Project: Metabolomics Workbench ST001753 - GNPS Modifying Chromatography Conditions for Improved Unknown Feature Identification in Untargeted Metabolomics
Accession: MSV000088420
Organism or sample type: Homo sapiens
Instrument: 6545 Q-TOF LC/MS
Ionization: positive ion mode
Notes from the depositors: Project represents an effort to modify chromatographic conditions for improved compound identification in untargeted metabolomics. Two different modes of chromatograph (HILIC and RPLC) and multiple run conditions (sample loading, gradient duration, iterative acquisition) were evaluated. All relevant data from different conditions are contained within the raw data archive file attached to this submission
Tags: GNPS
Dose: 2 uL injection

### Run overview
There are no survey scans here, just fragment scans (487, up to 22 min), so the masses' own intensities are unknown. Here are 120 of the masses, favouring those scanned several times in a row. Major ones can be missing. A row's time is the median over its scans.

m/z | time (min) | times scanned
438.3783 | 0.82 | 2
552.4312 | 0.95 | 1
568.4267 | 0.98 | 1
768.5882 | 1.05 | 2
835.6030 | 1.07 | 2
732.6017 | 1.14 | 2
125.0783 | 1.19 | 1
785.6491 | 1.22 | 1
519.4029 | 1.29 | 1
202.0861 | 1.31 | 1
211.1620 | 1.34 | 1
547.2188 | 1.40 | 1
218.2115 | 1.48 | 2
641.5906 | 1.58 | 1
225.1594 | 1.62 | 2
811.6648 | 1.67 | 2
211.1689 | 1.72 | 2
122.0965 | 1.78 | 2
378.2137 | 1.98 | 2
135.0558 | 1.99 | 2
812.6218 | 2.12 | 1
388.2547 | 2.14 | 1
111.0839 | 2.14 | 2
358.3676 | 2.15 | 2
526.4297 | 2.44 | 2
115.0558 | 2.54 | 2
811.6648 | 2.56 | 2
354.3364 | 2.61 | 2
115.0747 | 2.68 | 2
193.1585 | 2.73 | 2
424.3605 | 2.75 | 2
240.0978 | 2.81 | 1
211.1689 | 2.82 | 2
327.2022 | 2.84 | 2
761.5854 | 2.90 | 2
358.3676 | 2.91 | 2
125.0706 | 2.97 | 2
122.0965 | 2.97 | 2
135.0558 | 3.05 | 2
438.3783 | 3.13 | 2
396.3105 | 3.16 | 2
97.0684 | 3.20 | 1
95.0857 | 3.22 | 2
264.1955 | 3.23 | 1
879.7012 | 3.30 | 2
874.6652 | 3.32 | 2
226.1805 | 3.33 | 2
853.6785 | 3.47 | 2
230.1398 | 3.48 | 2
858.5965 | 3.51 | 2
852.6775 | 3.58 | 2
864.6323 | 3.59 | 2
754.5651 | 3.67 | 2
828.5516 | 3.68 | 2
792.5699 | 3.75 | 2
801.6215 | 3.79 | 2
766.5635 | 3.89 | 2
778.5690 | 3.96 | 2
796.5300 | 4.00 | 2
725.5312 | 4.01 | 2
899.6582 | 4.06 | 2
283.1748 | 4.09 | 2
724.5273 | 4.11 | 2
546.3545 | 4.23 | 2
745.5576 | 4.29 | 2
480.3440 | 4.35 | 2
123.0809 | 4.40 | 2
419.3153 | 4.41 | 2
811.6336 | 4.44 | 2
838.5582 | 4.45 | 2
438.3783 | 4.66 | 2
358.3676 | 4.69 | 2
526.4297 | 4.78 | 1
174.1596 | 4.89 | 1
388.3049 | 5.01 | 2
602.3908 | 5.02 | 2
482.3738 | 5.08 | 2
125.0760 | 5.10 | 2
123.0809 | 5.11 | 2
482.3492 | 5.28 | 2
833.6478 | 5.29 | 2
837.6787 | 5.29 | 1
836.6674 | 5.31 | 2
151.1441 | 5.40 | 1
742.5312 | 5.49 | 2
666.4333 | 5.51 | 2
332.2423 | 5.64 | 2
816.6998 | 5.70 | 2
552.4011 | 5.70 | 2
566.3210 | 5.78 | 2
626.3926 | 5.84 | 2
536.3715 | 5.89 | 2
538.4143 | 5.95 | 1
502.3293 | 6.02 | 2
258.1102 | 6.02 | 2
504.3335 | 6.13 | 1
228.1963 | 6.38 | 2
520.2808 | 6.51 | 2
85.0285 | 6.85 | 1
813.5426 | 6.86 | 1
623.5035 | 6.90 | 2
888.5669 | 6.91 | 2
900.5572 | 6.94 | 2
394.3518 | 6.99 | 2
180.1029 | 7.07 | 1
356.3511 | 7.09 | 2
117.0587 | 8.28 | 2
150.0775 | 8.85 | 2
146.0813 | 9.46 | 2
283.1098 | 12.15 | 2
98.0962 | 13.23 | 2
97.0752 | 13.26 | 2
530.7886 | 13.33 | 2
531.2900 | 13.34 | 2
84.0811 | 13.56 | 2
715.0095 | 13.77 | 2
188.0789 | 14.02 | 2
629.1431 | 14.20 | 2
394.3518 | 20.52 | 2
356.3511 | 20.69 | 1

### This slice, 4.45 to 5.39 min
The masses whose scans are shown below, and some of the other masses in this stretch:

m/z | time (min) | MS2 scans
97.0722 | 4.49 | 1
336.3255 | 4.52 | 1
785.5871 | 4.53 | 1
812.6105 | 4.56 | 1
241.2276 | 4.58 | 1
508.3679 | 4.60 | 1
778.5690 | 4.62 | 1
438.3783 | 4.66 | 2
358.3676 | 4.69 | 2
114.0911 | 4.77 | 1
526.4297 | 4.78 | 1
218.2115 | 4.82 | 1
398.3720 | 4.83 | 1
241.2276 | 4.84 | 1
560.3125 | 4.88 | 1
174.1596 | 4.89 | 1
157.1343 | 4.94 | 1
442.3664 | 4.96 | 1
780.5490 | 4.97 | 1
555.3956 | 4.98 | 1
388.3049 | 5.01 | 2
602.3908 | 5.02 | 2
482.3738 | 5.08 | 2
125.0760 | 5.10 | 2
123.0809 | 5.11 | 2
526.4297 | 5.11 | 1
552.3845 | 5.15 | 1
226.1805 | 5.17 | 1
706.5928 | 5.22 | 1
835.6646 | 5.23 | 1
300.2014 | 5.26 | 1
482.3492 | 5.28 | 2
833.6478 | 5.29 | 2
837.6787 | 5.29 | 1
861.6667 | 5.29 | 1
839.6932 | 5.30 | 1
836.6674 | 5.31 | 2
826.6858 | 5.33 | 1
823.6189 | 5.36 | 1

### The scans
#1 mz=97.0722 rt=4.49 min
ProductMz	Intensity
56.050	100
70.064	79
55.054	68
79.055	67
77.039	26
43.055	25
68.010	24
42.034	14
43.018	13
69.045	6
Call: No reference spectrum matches. No confident formula.

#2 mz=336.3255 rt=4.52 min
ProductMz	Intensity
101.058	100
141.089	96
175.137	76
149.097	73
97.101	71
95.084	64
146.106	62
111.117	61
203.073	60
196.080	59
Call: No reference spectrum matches. No confident formula. By mass alone: 111.117 C8H15+, 97.101 C7H13+.

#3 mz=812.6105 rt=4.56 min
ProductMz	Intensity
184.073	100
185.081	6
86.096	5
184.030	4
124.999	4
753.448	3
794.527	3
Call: [M+H]+ of PC 38:3, C46H86NO8P.
Annotated peaks:
  86.096: C5H12N+
  184.073: C5H15NO4P+
  185.081: C9H13O4+

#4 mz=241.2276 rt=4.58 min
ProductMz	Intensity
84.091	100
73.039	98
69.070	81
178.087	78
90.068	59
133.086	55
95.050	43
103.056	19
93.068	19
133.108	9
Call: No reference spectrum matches. No confident formula. By mass alone: 73.039 C2H5N2O+, 69.070 C5H9+.

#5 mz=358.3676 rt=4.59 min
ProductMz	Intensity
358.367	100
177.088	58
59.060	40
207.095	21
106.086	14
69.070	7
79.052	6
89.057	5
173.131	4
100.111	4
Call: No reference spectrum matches. No confident formula. By mass alone: 106.086 C4H12NO2+, 100.111 C6H14N+, 69.070 C5H9+, 59.060 C2H7N2+.

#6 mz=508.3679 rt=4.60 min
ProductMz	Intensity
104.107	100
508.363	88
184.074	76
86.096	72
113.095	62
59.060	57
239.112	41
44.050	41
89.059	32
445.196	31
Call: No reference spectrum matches. No confident formula. By mass alone: 104.107 C5H14NO+, 89.059 C4H9O2+, 86.096 C5H12N+, 59.060 C2H7N2+, 44.050 C2H6N+.

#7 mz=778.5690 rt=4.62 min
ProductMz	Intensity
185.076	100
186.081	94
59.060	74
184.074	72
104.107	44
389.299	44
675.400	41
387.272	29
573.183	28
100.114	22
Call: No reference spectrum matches. No confident formula. By mass alone: 104.107 C5H14NO+, 59.060 C2H7N2+.

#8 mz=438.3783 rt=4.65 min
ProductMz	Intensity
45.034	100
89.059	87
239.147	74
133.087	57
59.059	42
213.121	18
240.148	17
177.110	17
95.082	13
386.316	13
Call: [M+NH4]+ of C23H48O6; a weak lead is 2-[2-[2-[2-(2-tridecoxyethoxy)ethoxy]ethoxy]ethoxy]ethanol, CCCCCCCCCCCCCOCCOCCOCCOCCOCCO or something close to it.
Annotated peaks:
  45.034: C2H5O+
  239.147: C10H23O6+
Structure candidates for C23H48O6 [M+NH4]+, most likely first:
  2-[2-[2-[2-(2-tridecoxyethoxy)ethoxy]ethoxy]ethoxy]ethanol, CCCCCCCCCCCCCOCCOCCOCCOCCOCCO (0.18)
  CCCCCCCCCCCC(C)OCCOCCOCCOCCOCCO (in silico) (0.05)
  not listed (0.77)

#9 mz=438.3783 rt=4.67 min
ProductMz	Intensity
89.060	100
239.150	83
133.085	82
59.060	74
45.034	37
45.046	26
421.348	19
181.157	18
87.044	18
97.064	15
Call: C23H52NO6+; most likely C23H48O6 as [M+NH4]+. No structure assigned.
Annotated peaks:
  45.034: C2H5O+
  87.044: C4H7O2+
  97.064: C6H9O+
  181.157: C12H21O+
  239.150: C10H23O6+
Structure candidates for C23H48O6 [M+NH4]+, most likely first:
  2-[2-[2-[2-(2-tridecoxyethoxy)ethoxy]ethoxy]ethoxy]ethanol, CCCCCCCCCCCCCOCCOCCOCCOCCOCCO (0.45)
  not listed (0.55)

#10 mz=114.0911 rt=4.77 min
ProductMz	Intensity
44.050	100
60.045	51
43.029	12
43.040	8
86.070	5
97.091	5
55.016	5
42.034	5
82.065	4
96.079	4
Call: C6H12NO+; most likely C6H11NO as [M+H]+. No structure assigned.
Annotated peaks:
  42.034: C2H4N+ (C4H8O lost)
  44.050: C2H6N+ (C4H6O lost)
  60.045: C2H6NO+ (C4H6 lost)
  82.065: C5H8N+ (CH4O lost)
Structure candidates for C6H11NO [M+H]+, most likely first:
  1-methyl-1-oxido-3,6-dihydro-2H-pyridin-1-ium, C[N+]1([O-])CC=CCC1 (in silico) (0.18)
  not listed (0.82)

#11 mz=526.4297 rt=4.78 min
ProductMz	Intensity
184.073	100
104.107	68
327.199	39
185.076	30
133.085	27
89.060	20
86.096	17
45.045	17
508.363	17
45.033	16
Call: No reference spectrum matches. No confident formula. By mass alone: 104.107 C5H14NO+, 89.060 C4H9O2+, 86.096 C5H12N+, 45.033 C2H5O+.

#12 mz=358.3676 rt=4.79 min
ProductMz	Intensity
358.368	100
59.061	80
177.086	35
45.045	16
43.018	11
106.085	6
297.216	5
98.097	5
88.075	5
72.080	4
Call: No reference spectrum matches. No confident formula. By mass alone: 106.085 C4H12NO2+, 98.097 C6H12N+, 88.075 C4H10NO+, 72.080 C4H10N+, 59.061 C2H7N2+, 43.018 C2H3O+.

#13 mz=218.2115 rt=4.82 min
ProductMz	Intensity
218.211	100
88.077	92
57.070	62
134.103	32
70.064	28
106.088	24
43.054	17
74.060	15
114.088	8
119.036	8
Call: Composition C12H28NO2+; not identified further.
Annotated peaks:
  43.054: C3H7+
  57.070: C4H9+
  218.211: precursor

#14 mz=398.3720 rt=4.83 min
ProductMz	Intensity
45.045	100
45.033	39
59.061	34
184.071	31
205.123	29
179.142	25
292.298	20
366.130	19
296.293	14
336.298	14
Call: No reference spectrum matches. No confident formula. By mass alone: 59.061 C2H7N2+, 45.033 C2H5O+.

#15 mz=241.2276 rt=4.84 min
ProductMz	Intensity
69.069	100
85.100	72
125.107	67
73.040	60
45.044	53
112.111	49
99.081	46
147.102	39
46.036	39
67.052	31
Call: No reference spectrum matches. Candidate ion formulas, none certain: C14H29N2O+ 0.63. The first would be C14H28N2O as [M+H]+. Under C14H29N2O+: fragments: 125.107 C7H13N2+, 112.111 C7H14N+, 99.081 C6H11O+, 85.100 C6H13+, 73.040 C2H5N2O+, 69.069 C5H9+.

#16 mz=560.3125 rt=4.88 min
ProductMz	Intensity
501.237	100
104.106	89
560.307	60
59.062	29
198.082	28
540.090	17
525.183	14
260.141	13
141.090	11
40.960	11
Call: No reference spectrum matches. No confident formula. Losses from the precursor: C3H9N to 501.237. By mass alone: 104.106 C5H14NO+.

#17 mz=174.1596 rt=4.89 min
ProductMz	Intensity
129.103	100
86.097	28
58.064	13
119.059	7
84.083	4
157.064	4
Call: Composition C8H20N3O+; not identified further.
Annotated peaks:
  86.097: C5H12N+ (C3H8N2O lost)
  129.103: C6H13N2O+ (C2H7N lost)
Structure candidates for C8H19N3O [M+H]+, most likely first:
  1-[3-(dimethylamino)propyl]-3-ethylurea, CCNC(=O)NCCCN(C)C (0.20)
  not listed (0.80)

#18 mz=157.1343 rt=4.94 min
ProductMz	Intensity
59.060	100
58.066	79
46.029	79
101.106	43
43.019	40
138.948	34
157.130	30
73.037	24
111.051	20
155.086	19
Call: Tentative composition C8H17N2O+.
Annotated peaks:
  43.019: C2H3O+
  46.029: CH4NO+
  58.066: C3H8N+ (C5H9NO lost)
  59.060: C2H7N2+ (C6H10O lost)
Structure candidates for C8H16N2O [M+H]+, most likely first:
  1,3-diethyl-1,3-diazinan-2-one, CCN1CCCN(CC)C1=O (0.14)
  N-methyl-N-pyrrolidin-1-ylpropanamide, CCC(=O)N(C)N1CCCC1 (0.03)
  not listed (0.83)

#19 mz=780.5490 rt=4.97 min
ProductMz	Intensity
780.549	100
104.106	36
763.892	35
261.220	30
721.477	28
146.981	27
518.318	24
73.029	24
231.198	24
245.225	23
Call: A weak lead: PC 34:2, C42H80NO8P, [M+Na]+.
Annotated peaks:
  73.029: C3H5O2+
  104.106: C5H14NO+
  146.981: C2H5NaO4P+
  231.198: C16H25N+•
  518.318: C24H50NNaO7P+
  721.477: C39H71NaO8P+ (C3H9N lost)
  780.549: precursor

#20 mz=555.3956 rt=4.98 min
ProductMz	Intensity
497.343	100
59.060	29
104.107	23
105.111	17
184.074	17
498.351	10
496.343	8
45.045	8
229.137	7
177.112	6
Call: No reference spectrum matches. No confident formula. By mass alone: 104.107 C5H14NO+, 59.060 C2H7N2+.

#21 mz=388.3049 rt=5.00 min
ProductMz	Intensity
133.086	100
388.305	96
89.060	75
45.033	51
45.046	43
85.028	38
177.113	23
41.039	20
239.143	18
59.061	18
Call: Tentative composition C21H42NO5+.
Annotated peaks:
  41.039: C3H5+
  45.033: C2H5O+
  85.028: C4H5O2+
  388.305: precursor

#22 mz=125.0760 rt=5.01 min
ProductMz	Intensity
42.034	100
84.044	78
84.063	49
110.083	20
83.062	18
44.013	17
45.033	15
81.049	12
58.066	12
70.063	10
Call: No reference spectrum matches. No confident formula.

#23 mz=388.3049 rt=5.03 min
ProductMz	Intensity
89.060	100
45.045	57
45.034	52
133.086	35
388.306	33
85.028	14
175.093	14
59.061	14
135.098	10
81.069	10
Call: Tentative composition C21H42NO5+.
Annotated peaks:
  45.034: C2H5O+
  81.069: C6H9+
  85.028: C4H5O2+
  388.306: precursor

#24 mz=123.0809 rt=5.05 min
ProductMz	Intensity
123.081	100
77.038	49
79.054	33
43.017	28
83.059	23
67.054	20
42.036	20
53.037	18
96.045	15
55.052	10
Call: C8H11O+; most likely C8H10O as [M+H]+. No structure assigned.
Annotated peaks:
  43.017: C2H3O+ (C6H8 lost)
  67.054: C5H7+ (C3H4O lost)
  77.038: C6H5+ (C2H6O lost)
  79.054: C6H7+ (C2H4O lost)
  123.081: precursor
Structure candidates for C8H10O [M+H]+, most likely first:
  2,5-dimethylphenol, Cc1ccc(C)c(O)c1 (0.16)
  3,4-Xylenol, Cc1ccc(O)cc1C (0.06)
  2,3-dimethylphenol, Cc1cccc(O)c1C (0.03)
  not listed (0.75)

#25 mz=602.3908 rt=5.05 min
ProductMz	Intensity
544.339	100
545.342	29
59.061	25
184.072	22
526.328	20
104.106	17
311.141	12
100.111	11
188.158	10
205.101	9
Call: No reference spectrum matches. No confident formula. By mass alone: 104.106 C5H14NO+, 100.111 C6H14N+, 59.061 C2H7N2+.

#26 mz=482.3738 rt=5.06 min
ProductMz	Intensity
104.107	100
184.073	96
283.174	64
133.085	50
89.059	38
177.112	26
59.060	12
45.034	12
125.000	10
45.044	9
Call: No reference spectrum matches. No confident formula. By mass alone: 104.107 C5H14NO+, 89.059 C4H9O2+, 59.060 C2H7N2+, 45.034 C2H5O+.

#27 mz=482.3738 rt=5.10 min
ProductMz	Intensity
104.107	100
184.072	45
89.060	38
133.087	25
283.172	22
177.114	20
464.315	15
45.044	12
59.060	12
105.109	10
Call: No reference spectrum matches. No confident formula. By mass alone: 104.107 C5H14NO+, 89.060 C4H9O2+, 59.060 C2H7N2+.

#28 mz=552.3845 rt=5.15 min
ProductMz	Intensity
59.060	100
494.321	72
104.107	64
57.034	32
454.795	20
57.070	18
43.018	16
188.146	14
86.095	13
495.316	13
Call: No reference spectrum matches. No confident formula. By mass alone: 104.107 C5H14NO+, 59.060 C2H7N2+, 57.070 C4H9+, 57.034 C3H5O+, 43.018 C2H3O+.

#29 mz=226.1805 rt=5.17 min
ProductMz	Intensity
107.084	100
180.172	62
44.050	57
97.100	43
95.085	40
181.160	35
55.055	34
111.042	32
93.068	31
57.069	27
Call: Tentative composition C13H24NO2+. This spectrum alone may not be enough to confirm it.

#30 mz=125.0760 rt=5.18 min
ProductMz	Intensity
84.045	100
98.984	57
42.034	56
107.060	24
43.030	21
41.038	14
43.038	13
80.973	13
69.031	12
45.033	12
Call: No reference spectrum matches. No confident formula.

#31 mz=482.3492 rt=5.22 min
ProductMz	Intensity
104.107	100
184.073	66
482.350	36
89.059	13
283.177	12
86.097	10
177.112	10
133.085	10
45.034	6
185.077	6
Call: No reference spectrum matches. No confident formula. By mass alone: 104.107 C5H14NO+, 89.059 C4H9O2+, 86.097 C5H12N+, 45.034 C2H5O+.

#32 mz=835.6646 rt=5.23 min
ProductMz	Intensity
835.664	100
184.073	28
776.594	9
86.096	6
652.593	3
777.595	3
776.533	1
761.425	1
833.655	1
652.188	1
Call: Composition C47H93N2NaO6P+; not identified further. Likely class: Sphingolipids.
Annotated peaks:
  86.096: C5H12N+
  776.594: C44H84NNaO6P+ (C3H9N lost)
  835.664: precursor

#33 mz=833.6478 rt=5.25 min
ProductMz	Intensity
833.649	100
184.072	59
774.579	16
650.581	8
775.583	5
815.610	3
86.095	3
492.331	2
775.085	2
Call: Composition C47H91N2NaO6P+; not identified further. Likely class: Sphingolipids.
Annotated peaks:
  86.095: C5H12N+
  774.579: C44H82NNaO6P+ (C3H9N lost)
  833.649: precursor

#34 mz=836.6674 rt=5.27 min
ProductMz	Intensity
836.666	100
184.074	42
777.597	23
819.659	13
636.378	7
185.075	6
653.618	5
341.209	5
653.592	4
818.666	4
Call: Tentative composition C47H93N2NaO6P+. What was isolated is the M+1 isotope of that ion.

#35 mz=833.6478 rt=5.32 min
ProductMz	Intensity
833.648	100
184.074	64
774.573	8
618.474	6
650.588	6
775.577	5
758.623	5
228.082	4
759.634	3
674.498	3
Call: Tentative composition C47H91N2NaO6P+. This scan alone may not settle the call.
Annotated peaks:
  774.573: C44H82NNaO6P+ (C3H9N lost)
  775.577: C43H81N2NaO6P+ (C4H10 lost)
  833.648: precursor

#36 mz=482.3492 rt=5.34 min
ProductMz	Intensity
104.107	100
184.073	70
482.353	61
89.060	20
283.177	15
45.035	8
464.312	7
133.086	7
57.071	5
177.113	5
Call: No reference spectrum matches. No confident formula. By mass alone: 104.107 C5H14NO+, 89.060 C4H9O2+, 57.071 C4H9+, 45.035 C2H5O+.

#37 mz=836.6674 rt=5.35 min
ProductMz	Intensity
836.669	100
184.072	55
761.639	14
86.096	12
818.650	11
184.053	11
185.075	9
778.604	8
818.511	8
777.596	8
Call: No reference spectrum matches. No confident formula. Losses from the precursor: C3H9N to 777.596. By mass alone: 86.096 C5H12N+.

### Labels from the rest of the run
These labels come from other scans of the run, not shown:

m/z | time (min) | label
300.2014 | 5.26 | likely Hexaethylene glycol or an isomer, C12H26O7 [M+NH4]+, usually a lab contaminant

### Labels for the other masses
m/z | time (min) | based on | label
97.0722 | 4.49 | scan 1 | unassigned
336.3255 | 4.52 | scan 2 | unassigned
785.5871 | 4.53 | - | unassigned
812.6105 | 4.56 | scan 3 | PC 38:3, C46H86NO8P [M+H]+
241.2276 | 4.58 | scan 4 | unassigned
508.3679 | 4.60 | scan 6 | unassigned
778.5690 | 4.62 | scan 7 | unassigned
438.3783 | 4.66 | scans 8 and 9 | tentatively 2-[2-[2-[2-(2-tridecoxyethoxy)ethoxy]ethoxy]ethoxy]ethanol or an isomer, C23H48O6 [M+NH4]+, usually a lab contaminant
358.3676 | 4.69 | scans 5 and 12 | unassigned
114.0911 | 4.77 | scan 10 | probably C6H11NO [M+H]+
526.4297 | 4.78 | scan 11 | unassigned
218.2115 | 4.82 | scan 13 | C12H28NO2+
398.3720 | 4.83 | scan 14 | unassigned
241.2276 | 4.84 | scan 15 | unassigned
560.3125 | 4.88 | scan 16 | unassigned
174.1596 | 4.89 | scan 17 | C8H20N3O+
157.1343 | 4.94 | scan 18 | tentatively C8H17N2O+
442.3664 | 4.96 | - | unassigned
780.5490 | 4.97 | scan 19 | tentatively PC 34:2, C42H80NO8P [M+Na]+
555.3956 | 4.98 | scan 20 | unassigned
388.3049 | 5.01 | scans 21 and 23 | tentatively C21H42NO5+
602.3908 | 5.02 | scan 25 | unassigned
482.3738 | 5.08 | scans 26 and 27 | unassigned
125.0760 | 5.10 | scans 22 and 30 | unassigned
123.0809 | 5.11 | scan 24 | probably C8H10O [M+H]+
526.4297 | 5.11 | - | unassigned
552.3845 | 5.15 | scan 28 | unassigned
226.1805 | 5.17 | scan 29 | tentatively C13H24NO2+
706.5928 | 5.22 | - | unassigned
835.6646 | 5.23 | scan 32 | C47H93N2NaO6P+
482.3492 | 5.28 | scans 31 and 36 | unassigned
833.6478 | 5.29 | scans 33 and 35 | C47H91N2NaO6P+
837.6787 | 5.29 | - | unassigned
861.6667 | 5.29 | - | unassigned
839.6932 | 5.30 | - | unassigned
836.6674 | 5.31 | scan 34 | perhaps an isotope peak of C47H93N2NaO6P+
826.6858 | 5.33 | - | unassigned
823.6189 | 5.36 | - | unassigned